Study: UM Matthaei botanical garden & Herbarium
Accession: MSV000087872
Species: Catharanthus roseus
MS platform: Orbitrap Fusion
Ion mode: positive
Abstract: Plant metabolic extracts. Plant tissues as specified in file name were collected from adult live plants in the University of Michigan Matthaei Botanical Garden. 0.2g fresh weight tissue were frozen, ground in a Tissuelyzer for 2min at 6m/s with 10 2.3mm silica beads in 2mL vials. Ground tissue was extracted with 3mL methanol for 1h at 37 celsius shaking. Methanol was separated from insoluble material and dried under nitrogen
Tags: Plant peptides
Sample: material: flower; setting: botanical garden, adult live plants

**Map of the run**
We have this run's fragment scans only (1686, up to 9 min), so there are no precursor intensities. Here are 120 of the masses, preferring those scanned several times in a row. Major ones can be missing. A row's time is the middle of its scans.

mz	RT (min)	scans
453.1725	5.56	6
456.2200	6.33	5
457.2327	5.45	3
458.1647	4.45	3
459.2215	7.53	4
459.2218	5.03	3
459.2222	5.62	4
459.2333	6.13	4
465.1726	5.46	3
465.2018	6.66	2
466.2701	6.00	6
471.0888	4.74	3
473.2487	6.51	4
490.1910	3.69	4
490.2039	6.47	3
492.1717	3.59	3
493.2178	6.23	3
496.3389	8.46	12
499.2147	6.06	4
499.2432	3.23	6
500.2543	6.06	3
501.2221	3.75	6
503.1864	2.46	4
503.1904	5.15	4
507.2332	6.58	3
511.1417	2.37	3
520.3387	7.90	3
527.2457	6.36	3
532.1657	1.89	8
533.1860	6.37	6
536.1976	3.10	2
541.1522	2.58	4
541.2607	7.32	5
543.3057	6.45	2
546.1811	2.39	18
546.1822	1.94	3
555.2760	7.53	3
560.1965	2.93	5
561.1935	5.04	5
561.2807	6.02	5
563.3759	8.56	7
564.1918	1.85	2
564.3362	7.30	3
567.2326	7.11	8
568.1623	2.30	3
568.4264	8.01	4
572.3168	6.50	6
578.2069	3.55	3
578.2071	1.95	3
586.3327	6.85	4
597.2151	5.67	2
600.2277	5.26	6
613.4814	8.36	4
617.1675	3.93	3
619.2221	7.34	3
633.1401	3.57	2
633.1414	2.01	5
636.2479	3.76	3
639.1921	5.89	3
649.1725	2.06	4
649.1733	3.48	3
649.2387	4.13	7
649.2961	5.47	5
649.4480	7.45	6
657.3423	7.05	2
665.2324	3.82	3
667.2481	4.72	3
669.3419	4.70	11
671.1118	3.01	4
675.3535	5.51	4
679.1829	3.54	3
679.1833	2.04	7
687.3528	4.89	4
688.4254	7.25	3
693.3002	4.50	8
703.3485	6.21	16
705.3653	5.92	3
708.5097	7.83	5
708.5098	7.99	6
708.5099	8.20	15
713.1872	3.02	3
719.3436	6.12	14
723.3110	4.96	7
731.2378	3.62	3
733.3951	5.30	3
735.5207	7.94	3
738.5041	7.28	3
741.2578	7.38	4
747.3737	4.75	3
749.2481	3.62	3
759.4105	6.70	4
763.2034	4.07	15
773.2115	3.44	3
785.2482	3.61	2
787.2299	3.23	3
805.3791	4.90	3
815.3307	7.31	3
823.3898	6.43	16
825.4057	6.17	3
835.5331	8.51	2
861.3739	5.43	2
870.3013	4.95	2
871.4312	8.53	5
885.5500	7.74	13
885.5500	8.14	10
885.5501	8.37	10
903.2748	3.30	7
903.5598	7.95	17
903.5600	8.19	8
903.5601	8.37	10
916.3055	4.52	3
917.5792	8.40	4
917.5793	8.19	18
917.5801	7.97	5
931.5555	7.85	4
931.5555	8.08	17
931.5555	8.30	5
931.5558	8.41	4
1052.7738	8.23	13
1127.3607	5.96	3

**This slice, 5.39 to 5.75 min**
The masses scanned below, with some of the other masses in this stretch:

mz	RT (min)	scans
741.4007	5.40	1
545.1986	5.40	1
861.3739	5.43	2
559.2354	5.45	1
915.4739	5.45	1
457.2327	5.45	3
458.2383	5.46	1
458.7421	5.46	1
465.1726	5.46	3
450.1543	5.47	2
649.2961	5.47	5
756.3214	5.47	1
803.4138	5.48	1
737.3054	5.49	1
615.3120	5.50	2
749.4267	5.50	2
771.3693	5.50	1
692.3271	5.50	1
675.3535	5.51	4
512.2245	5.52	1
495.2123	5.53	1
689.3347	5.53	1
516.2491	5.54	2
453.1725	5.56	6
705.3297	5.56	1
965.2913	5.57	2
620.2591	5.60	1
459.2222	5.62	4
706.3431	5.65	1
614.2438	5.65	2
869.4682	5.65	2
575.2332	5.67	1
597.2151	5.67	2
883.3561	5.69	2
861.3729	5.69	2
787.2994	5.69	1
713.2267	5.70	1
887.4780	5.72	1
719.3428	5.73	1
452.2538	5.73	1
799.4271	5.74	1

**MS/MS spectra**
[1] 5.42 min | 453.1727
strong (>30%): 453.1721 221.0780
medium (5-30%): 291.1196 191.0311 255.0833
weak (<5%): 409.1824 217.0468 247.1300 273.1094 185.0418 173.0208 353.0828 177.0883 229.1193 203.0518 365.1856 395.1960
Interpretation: C20H30NaO10+; most likely C20H30O10 as [M+Na]+. No structure assigned.
Assigned peaks:
453.1721: C20H30NaO10+ (precursor)
409.1824: C19H30NaO8+ (CO2 lost)
353.0828: C14H18NaO9+
291.1196: C14H20NaO5+
273.1094: C14H18NaO4+
255.0833: C10H16NaO6+
247.1300: C13H20NaO3+
221.0780: C10H14NaO4+
217.0468: C10H10NaO4+
191.0311: C8H8NaO4+
185.0418: C6H10NaO5+
177.0883: C9H14NaO2+
173.0208: C8H6NaO3+
Ranked candidates for C20H30O10 [M+Na]+:
C=CC1C(OC2OC(CO)C(O)C(O)C2O)OC=C2C(=O)OC(OCCCC)CC21: 18%
C=CC1C(OC2OC(CO)C(O)C(O)C2O)OC=C(C(=O)OCCCC)C1CC=O: 10%
other: 72%

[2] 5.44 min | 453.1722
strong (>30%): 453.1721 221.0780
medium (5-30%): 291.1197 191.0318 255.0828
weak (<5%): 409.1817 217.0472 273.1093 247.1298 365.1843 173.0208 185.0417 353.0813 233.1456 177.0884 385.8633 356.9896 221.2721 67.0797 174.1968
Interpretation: C20H30NaO10+; most likely C20H30O10 as [M+Na]+. No structure assigned.
Assigned peaks:
453.1721: C20H30NaO10+ (precursor)
409.1817: C19H30NaO8+ (CO2 lost)
291.1197: C14H20NaO5+
273.1093: C14H18NaO4+
255.0828: C10H16NaO6+
247.1298: C13H20NaO3+
221.0780: C10H14NaO4+
217.0472: C10H10NaO4+
191.0318: C8H8NaO4+
Ranked candidates for C20H30O10 [M+Na]+:
C=CC1C(OC2OC(CO)C(O)C(O)C2O)OC=C2C(=O)OC(OCCCC)CC21: 18%
C=CC1C(OC2OC(CO)C(O)C(O)C2O)OC=C(C(=O)OCCCC)C1CC=O: 10%
other: 72%

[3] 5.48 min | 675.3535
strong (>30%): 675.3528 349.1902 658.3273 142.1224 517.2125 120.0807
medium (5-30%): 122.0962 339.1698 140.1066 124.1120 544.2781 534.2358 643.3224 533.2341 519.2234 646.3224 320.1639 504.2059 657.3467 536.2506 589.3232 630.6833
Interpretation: C41H47N4O5+; most likely C41H46N4O5 as [M+H]+. No structure assigned.
Assigned peaks:
675.3528: C41H47N4O5+ (precursor)
658.3273: C41H44N3O5+ (NH3 lost)
544.2781: C32H38N3O5+
534.2358: C33H32N3O4+
517.2125: C33H29N2O4+
504.2059: C32H28N2O4+•
349.1902: C22H25N2O2+
339.1698: C20H23N2O3+
320.1639: C21H22NO2+
142.1224: C8H16NO+
140.1066: C8H14NO+
124.1120: C8H14N+
122.0962: C8H12N+
120.0807: C8H10N+

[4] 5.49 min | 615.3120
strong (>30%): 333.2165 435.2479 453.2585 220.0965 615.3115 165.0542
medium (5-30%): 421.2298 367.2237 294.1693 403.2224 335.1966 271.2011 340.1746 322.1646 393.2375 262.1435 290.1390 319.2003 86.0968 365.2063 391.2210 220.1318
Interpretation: Mass differences fit C6H10O5 to 453.2585, C6H12O6 to 435.2479. Small ions: 86.0968 C5H12N+. Ranked ion formulas (unconfirmed): C29H47N2O12+ 0.16.

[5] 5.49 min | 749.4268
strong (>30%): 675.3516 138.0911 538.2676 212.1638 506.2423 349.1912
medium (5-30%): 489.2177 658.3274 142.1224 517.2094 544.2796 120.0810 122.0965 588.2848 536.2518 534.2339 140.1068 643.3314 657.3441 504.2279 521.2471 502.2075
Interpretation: Small ions: 140.1068 C8H14NO+, 122.0965 C8H12N+, 120.0810 C8H10N+. Often a marker: 120.0810 (phenylalanine immonium); isomers are possible.

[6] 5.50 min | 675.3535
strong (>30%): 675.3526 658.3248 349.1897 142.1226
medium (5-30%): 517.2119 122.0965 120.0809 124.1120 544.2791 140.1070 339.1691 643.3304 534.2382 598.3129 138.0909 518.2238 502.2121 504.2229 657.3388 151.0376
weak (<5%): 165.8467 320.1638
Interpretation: C41H47N4O5+; most likely C41H46N4O5 as [M+H]+. No structure assigned.
Assigned peaks:
675.3526: C41H47N4O5+ (precursor)
658.3248: C41H44N3O5+ (NH3 lost)
643.3304: C40H43N4O4+ (CH4O lost)
598.3129: C35H42N4O5+•
544.2791: C32H38N3O5+
534.2382: C33H32N3O4+
518.2238: C38H30O2+•
517.2119: C33H29N2O4+
502.2121: C32H28N3O3+
349.1897: C22H25N2O2+
339.1691: C20H23N2O3+
320.1638: C21H22NO2+
151.0376: C6H5N3O2+•
142.1226: C8H16NO+
140.1070: C8H14NO+
138.0909: C8H12NO+
124.1120: C8H14N+
122.0965: C8H12N+
120.0809: C8H10N+

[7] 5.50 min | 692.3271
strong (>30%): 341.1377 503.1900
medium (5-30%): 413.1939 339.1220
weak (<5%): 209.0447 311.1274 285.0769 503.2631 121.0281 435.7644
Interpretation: Best ion formula, uncertain: C35H50NO13+. Another ion of the same compound would help confirm this.
Assigned peaks:
503.1900: C26H31O10+
413.1939: C24H29O6+
341.1377: C20H21O5+
339.1220: C20H19O5+
311.1274: C19H19O4+
209.0447: C10H9O5+

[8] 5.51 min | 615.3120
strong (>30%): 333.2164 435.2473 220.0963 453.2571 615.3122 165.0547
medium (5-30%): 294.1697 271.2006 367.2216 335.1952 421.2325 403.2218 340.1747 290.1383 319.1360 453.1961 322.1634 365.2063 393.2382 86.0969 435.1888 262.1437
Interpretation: Mass differences fit C6H10O5 to 453.2571, C6H12O6 to 435.2473. Small ions: 86.0969 C5H12N+. Ranked ion formulas (unconfirmed): C29H47N2O12+ 0.12.

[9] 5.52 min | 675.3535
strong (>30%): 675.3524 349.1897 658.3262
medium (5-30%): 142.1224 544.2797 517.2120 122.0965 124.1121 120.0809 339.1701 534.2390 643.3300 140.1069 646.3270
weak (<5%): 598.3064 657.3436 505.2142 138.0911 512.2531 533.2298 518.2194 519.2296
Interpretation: C41H47N4O5+; most likely C41H46N4O5 as [M+H]+. No structure assigned.
Assigned peaks:
675.3524: C41H47N4O5+ (precursor)
658.3262: C41H44N3O5+ (NH3 lost)
657.3436: C41H45N4O4+ (H2O lost)
646.3270: C40H44N3O5+ (CH3N lost)
643.3300: C40H43N4O4+ (CH4O lost)
598.3064: C39H40N3O3+ (C2H7NO2 lost)
544.2797: C32H38N3O5+
534.2390: C33H32N3O4+
533.2298: C35H33O5+
518.2194: C33H30N2O4+•
517.2120: C33H29N2O4+
512.2531: C31H34N3O4+
505.2142: C32H29N2O4+
349.1897: C22H25N2O2+
339.1701: C20H23N2O3+
142.1224: C8H16NO+
140.1069: C8H14NO+
138.0911: C8H12NO+
124.1121: C8H14N+
122.0965: C8H12N+
120.0809: C8H10N+

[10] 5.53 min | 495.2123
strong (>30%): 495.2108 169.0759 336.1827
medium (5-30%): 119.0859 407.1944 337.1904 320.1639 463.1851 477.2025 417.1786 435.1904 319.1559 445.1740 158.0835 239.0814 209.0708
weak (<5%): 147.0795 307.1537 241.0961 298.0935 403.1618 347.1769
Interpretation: Best ion formula, uncertain: C27H31N2O7+.
Assigned peaks:
495.2108: C27H31N2O7+ (precursor)
477.2025: C27H29N2O6+ (H2O lost)
463.1851: C26H27N2O6+ (CH4O lost)
445.1740: C26H25N2O5+
435.1904: C25H27N2O5+ (C2H4O2 lost)
347.1769: C22H23N2O2+
337.1904: C21H25N2O2+
336.1827: C21H24N2O2+•
320.1639: C21H22NO2+
319.1559: C21H21NO2+•
307.1537: C17H23O5+
241.0961: C14H13N2O2+
239.0814: C14H11N2O2+
209.0708: C13H9N2O+
169.0759: C11H9N2+
158.0835: C10H10N2+•
147.0795: C10H11O+
119.0859: C9H11+

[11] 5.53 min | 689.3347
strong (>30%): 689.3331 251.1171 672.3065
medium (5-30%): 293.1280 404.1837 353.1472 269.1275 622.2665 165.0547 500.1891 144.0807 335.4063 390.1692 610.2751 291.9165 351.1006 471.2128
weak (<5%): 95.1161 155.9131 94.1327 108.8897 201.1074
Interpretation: Mass differences fit NH3 to 672.3065. Small ions: 144.0807 C10H10N+. Ranked ion formulas (unconfirmed): C41H45N4O6+ 0.30.

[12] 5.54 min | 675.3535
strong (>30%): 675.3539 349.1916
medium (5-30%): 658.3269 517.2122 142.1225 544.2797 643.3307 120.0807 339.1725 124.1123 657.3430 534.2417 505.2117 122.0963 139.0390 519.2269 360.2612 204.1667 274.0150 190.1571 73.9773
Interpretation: C41H47N4O5+; most likely C41H46N4O5 as [M+H]+. No structure assigned.
Assigned peaks:
675.3539: C41H47N4O5+ (precursor)
658.3269: C41H44N3O5+ (NH3 lost)
657.3430: C41H45N4O4+ (H2O lost)
643.3307: C40H43N4O4+ (CH4O lost)
544.2797: C32H38N3O5+
534.2417: C38H32NO2+
519.2269: C33H31N2O4+
517.2122: C33H29N2O4+
505.2117: C32H29N2O4+
349.1916: C22H25N2O2+
142.1225: C8H16NO+
139.0390: C7H7O3+
124.1123: C8H14N+
122.0963: C8H12N+
120.0807: C8H10N+

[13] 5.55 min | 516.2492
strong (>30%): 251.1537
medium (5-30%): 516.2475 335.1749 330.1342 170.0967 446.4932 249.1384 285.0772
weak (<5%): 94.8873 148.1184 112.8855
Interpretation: Small ions: 170.0967 C12H12N+. Ranked ion formulas (unconfirmed): C30H34N3O5+ 0.32.

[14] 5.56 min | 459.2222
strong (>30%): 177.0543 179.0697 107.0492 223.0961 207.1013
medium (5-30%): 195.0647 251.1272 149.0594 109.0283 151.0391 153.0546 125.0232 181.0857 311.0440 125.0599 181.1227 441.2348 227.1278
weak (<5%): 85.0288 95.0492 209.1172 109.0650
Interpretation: Composition C22H35O10+; not identified further.
Assigned peaks:
251.1272: C14H19O4+
227.1278: C12H19O4+
223.0961: C12H15O4+
209.1172: C12H17O3+
207.1013: C12H15O3+
195.0647: C10H11O4+
181.1227: C11H17O2+
181.0857: C10H13O3+
179.0697: C10H11O3+
177.0543: C10H9O3+
153.0546: C8H9O3+
151.0391: C8H7O3+
149.0594: C9H9O2+
125.0599: C7H9O2+
125.0232: C6H5O3+
109.0650: C7H9O+
109.0283: C6H5O2+
107.0492: C7H7O+
95.0492: C6H7O+
85.0288: C4H5O2+

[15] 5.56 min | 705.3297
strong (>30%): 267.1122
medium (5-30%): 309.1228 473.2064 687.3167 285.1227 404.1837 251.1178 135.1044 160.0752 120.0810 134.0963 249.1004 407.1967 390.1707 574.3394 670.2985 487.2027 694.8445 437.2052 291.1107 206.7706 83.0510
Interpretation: Ion C38H46FN4O8+; neutral C38H45FN4O8, RDBE 18; structure open.
Assigned peaks:
687.3167: C38H44FN4O7+ (H2O lost)
487.2027: C29H28FN2O4+
291.1107: C10H16FN4O5+
285.1227: C16H17N2O3+
267.1122: C16H15N2O2+
160.0752: C10H10NO+
135.1044: C4H12FN4+
134.0963: C9H12N+

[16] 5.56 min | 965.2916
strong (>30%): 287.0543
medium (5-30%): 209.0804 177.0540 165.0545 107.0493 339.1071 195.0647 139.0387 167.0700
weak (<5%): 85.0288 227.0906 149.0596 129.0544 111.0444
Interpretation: Best ion formula, uncertain: C44H53O24+.
Assigned peaks:
339.1071: C16H19O8+
287.0543: C15H11O6+
209.0804: C11H13O4+
195.0647: C10H11O4+
177.0540: C10H9O3+
167.0700: C9H11O3+
165.0545: C9H9O3+
139.0387: C7H7O3+
107.0493: C7H7O+

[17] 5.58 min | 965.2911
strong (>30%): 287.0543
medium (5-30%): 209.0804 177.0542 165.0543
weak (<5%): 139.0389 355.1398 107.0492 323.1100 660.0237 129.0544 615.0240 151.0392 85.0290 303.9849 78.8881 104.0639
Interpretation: C44H53O24+; most likely C44H52O24 as [M+H]+. No structure assigned.
Assigned peaks:
355.1398: C17H23O8+
287.0543: C15H11O6+
209.0804: C11H13O4+
177.0542: C10H9O3+
165.0543: C9H9O3+
139.0389: C7H7O3+

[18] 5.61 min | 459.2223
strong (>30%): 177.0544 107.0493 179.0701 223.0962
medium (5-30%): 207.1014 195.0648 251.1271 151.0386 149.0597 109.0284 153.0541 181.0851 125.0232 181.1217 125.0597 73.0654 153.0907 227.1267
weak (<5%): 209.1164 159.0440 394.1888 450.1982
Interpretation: Composition C22H35O10+; not identified further.
Assigned peaks:
251.1271: C14H19O4+
227.1267: C12H19O4+
223.0962: C12H15O4+
209.1164: C12H17O3+
207.1014: C12H15O3+
195.0648: C10H11O4+
181.1217: C11H17O2+
181.0851: C10H13O3+
179.0701: C10H11O3+
177.0544: C10H9O3+
159.0440: C10H7O2+
153.0907: C9H13O2+
153.0541: C8H9O3+
151.0386: C8H7O3+
149.0597: C9H9O2+
125.0597: C7H9O2+
125.0232: C6H5O3+
109.0284: C6H5O2+
107.0493: C7H7O+
73.0654: C4H9O+

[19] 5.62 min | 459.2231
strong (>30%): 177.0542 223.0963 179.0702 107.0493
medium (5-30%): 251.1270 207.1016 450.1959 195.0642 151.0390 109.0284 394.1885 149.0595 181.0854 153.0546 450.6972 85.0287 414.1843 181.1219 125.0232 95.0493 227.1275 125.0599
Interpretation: Composition C22H35O10+; not identified further.
Assigned peaks:
251.1270: C14H19O4+
227.1275: C12H19O4+
223.0963: C12H15O4+
207.1016: C12H15O3+
195.0642: C10H11O4+
181.1219: C11H17O2+
181.0854: C10H13O3+
179.0702: C10H11O3+
177.0542: C10H9O3+
153.0546: C8H9O3+
151.0390: C8H7O3+
149.0595: C9H9O2+
125.0599: C7H9O2+
125.0232: C6H5O3+
109.0284: C6H5O2+
107.0493: C7H7O+
95.0493: C6H7O+
85.0287: C4H5O2+

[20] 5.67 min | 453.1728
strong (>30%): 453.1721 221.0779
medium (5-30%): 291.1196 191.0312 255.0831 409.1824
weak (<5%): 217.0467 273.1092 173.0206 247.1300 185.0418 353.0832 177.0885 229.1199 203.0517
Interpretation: C20H30NaO10+; most likely C20H30O10 as [M+Na]+. No structure assigned.
Assigned peaks:
453.1721: C20H30NaO10+ (precursor)
409.1824: C19H30NaO8+ (CO2 lost)
291.1196: C14H20NaO5+
273.1092: C14H18NaO4+
255.0831: C10H16NaO6+
247.1300: C13H20NaO3+
221.0779: C10H14NaO4+
217.0467: C10H10NaO4+
191.0312: C8H8NaO4+
185.0418: C6H10NaO5+
173.0206: C8H6NaO3+
Ranked candidates for C20H30O10 [M+Na]+:
C=CC1C(OC2OC(CO)C(O)C(O)C2O)OC=C2C(=O)OC(OCCCC)CC21: 18%
C=CC1C(OC2OC(CO)C(O)C(O)C2O)OC=C(C(=O)OCCCC)C1CC=O: 10%
other: 72%

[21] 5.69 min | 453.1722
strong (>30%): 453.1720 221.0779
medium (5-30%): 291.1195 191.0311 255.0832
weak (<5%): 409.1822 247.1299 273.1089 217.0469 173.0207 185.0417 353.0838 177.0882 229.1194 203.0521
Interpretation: C20H30NaO10+; most likely C20H30O10 as [M+Na]+. No structure assigned.
Assigned peaks:
453.1720: C20H30NaO10+ (precursor)
409.1822: C19H30NaO8+ (CO2 lost)
353.0838: C14H18NaO9+
291.1195: C14H20NaO5+
273.1089: C14H18NaO4+
255.0832: C10H16NaO6+
247.1299: C13H20NaO3+
221.0779: C10H14NaO4+
217.0469: C10H10NaO4+
191.0311: C8H8NaO4+
185.0417: C6H10NaO5+
177.0882: C9H14NaO2+
173.0207: C8H6NaO3+
Ranked candidates for C20H30O10 [M+Na]+:
C=CC1C(OC2OC(CO)C(O)C(O)C2O)OC=C2C(=O)OC(OCCCC)CC21: 18%
C=CC1C(OC2OC(CO)C(O)C(O)C2O)OC=C(C(=O)OCCCC)C1CC=O: 10%
other: 72%

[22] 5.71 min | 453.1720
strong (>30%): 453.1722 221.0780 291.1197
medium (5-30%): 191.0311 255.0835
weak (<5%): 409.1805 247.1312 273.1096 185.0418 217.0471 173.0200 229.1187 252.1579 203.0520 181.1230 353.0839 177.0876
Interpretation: C20H30NaO10+; most likely C20H30O10 as [M+Na]+. No structure assigned.
Assigned peaks:
453.1722: C20H30NaO10+ (precursor)
291.1197: C14H20NaO5+
273.1096: C14H18NaO4+
255.0835: C10H16NaO6+
247.1312: C13H20NaO3+
221.0780: C10H14NaO4+
217.0471: C10H10NaO4+
191.0311: C8H8NaO4+
185.0418: C6H10NaO5+
173.0200: C8H6NaO3+
Ranked candidates for C20H30O10 [M+Na]+:
C=CC1C(OC2OC(CO)C(O)C(O)C2O)OC=C2C(=O)OC(OCCCC)CC21: 18%
C=CC1C(OC2OC(CO)C(O)C(O)C2O)OC=C(C(=O)OCCCC)C1CC=O: 10%
other: 72%

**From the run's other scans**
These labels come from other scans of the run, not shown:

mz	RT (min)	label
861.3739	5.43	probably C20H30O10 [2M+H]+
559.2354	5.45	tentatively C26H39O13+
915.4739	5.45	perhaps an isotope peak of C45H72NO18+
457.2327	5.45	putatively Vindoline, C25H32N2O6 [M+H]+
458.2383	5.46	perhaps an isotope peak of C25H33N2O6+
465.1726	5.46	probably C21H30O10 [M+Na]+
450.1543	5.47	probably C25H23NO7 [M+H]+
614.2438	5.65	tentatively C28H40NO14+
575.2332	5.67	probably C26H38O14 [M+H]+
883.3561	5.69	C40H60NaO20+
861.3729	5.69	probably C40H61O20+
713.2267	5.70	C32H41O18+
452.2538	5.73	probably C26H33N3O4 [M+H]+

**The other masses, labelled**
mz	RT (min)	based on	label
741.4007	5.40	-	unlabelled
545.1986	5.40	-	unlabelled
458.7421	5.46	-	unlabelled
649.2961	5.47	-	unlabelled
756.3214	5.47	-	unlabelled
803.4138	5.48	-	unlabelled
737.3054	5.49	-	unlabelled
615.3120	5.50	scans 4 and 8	unlabelled
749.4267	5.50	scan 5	unlabelled
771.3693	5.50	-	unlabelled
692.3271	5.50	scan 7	tentatively C35H50NO13+
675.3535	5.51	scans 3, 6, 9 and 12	probably C41H46N4O5 [M+H]+
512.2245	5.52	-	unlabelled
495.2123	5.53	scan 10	tentatively C27H31N2O7+
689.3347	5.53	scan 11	unlabelled
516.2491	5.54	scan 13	unlabelled
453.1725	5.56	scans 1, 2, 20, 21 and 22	probably C20H30O10 [M+Na]+
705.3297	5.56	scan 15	C38H46FN4O8+
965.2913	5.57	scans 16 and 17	probably C44H52O24 [M+H]+
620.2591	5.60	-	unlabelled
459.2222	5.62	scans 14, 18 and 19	C22H35O10+
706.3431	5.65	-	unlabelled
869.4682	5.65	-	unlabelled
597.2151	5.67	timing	probably [M+Na]+ of the molecule that gives 575.2332 (C26H38O14)
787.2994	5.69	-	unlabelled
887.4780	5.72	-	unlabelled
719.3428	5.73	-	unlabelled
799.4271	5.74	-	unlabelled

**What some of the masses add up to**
- At 5.67 min, 2 masses probably come from one molecule, C26H38O14: 575.2332 [M+H]+ and 597.2151 [M+Na]+.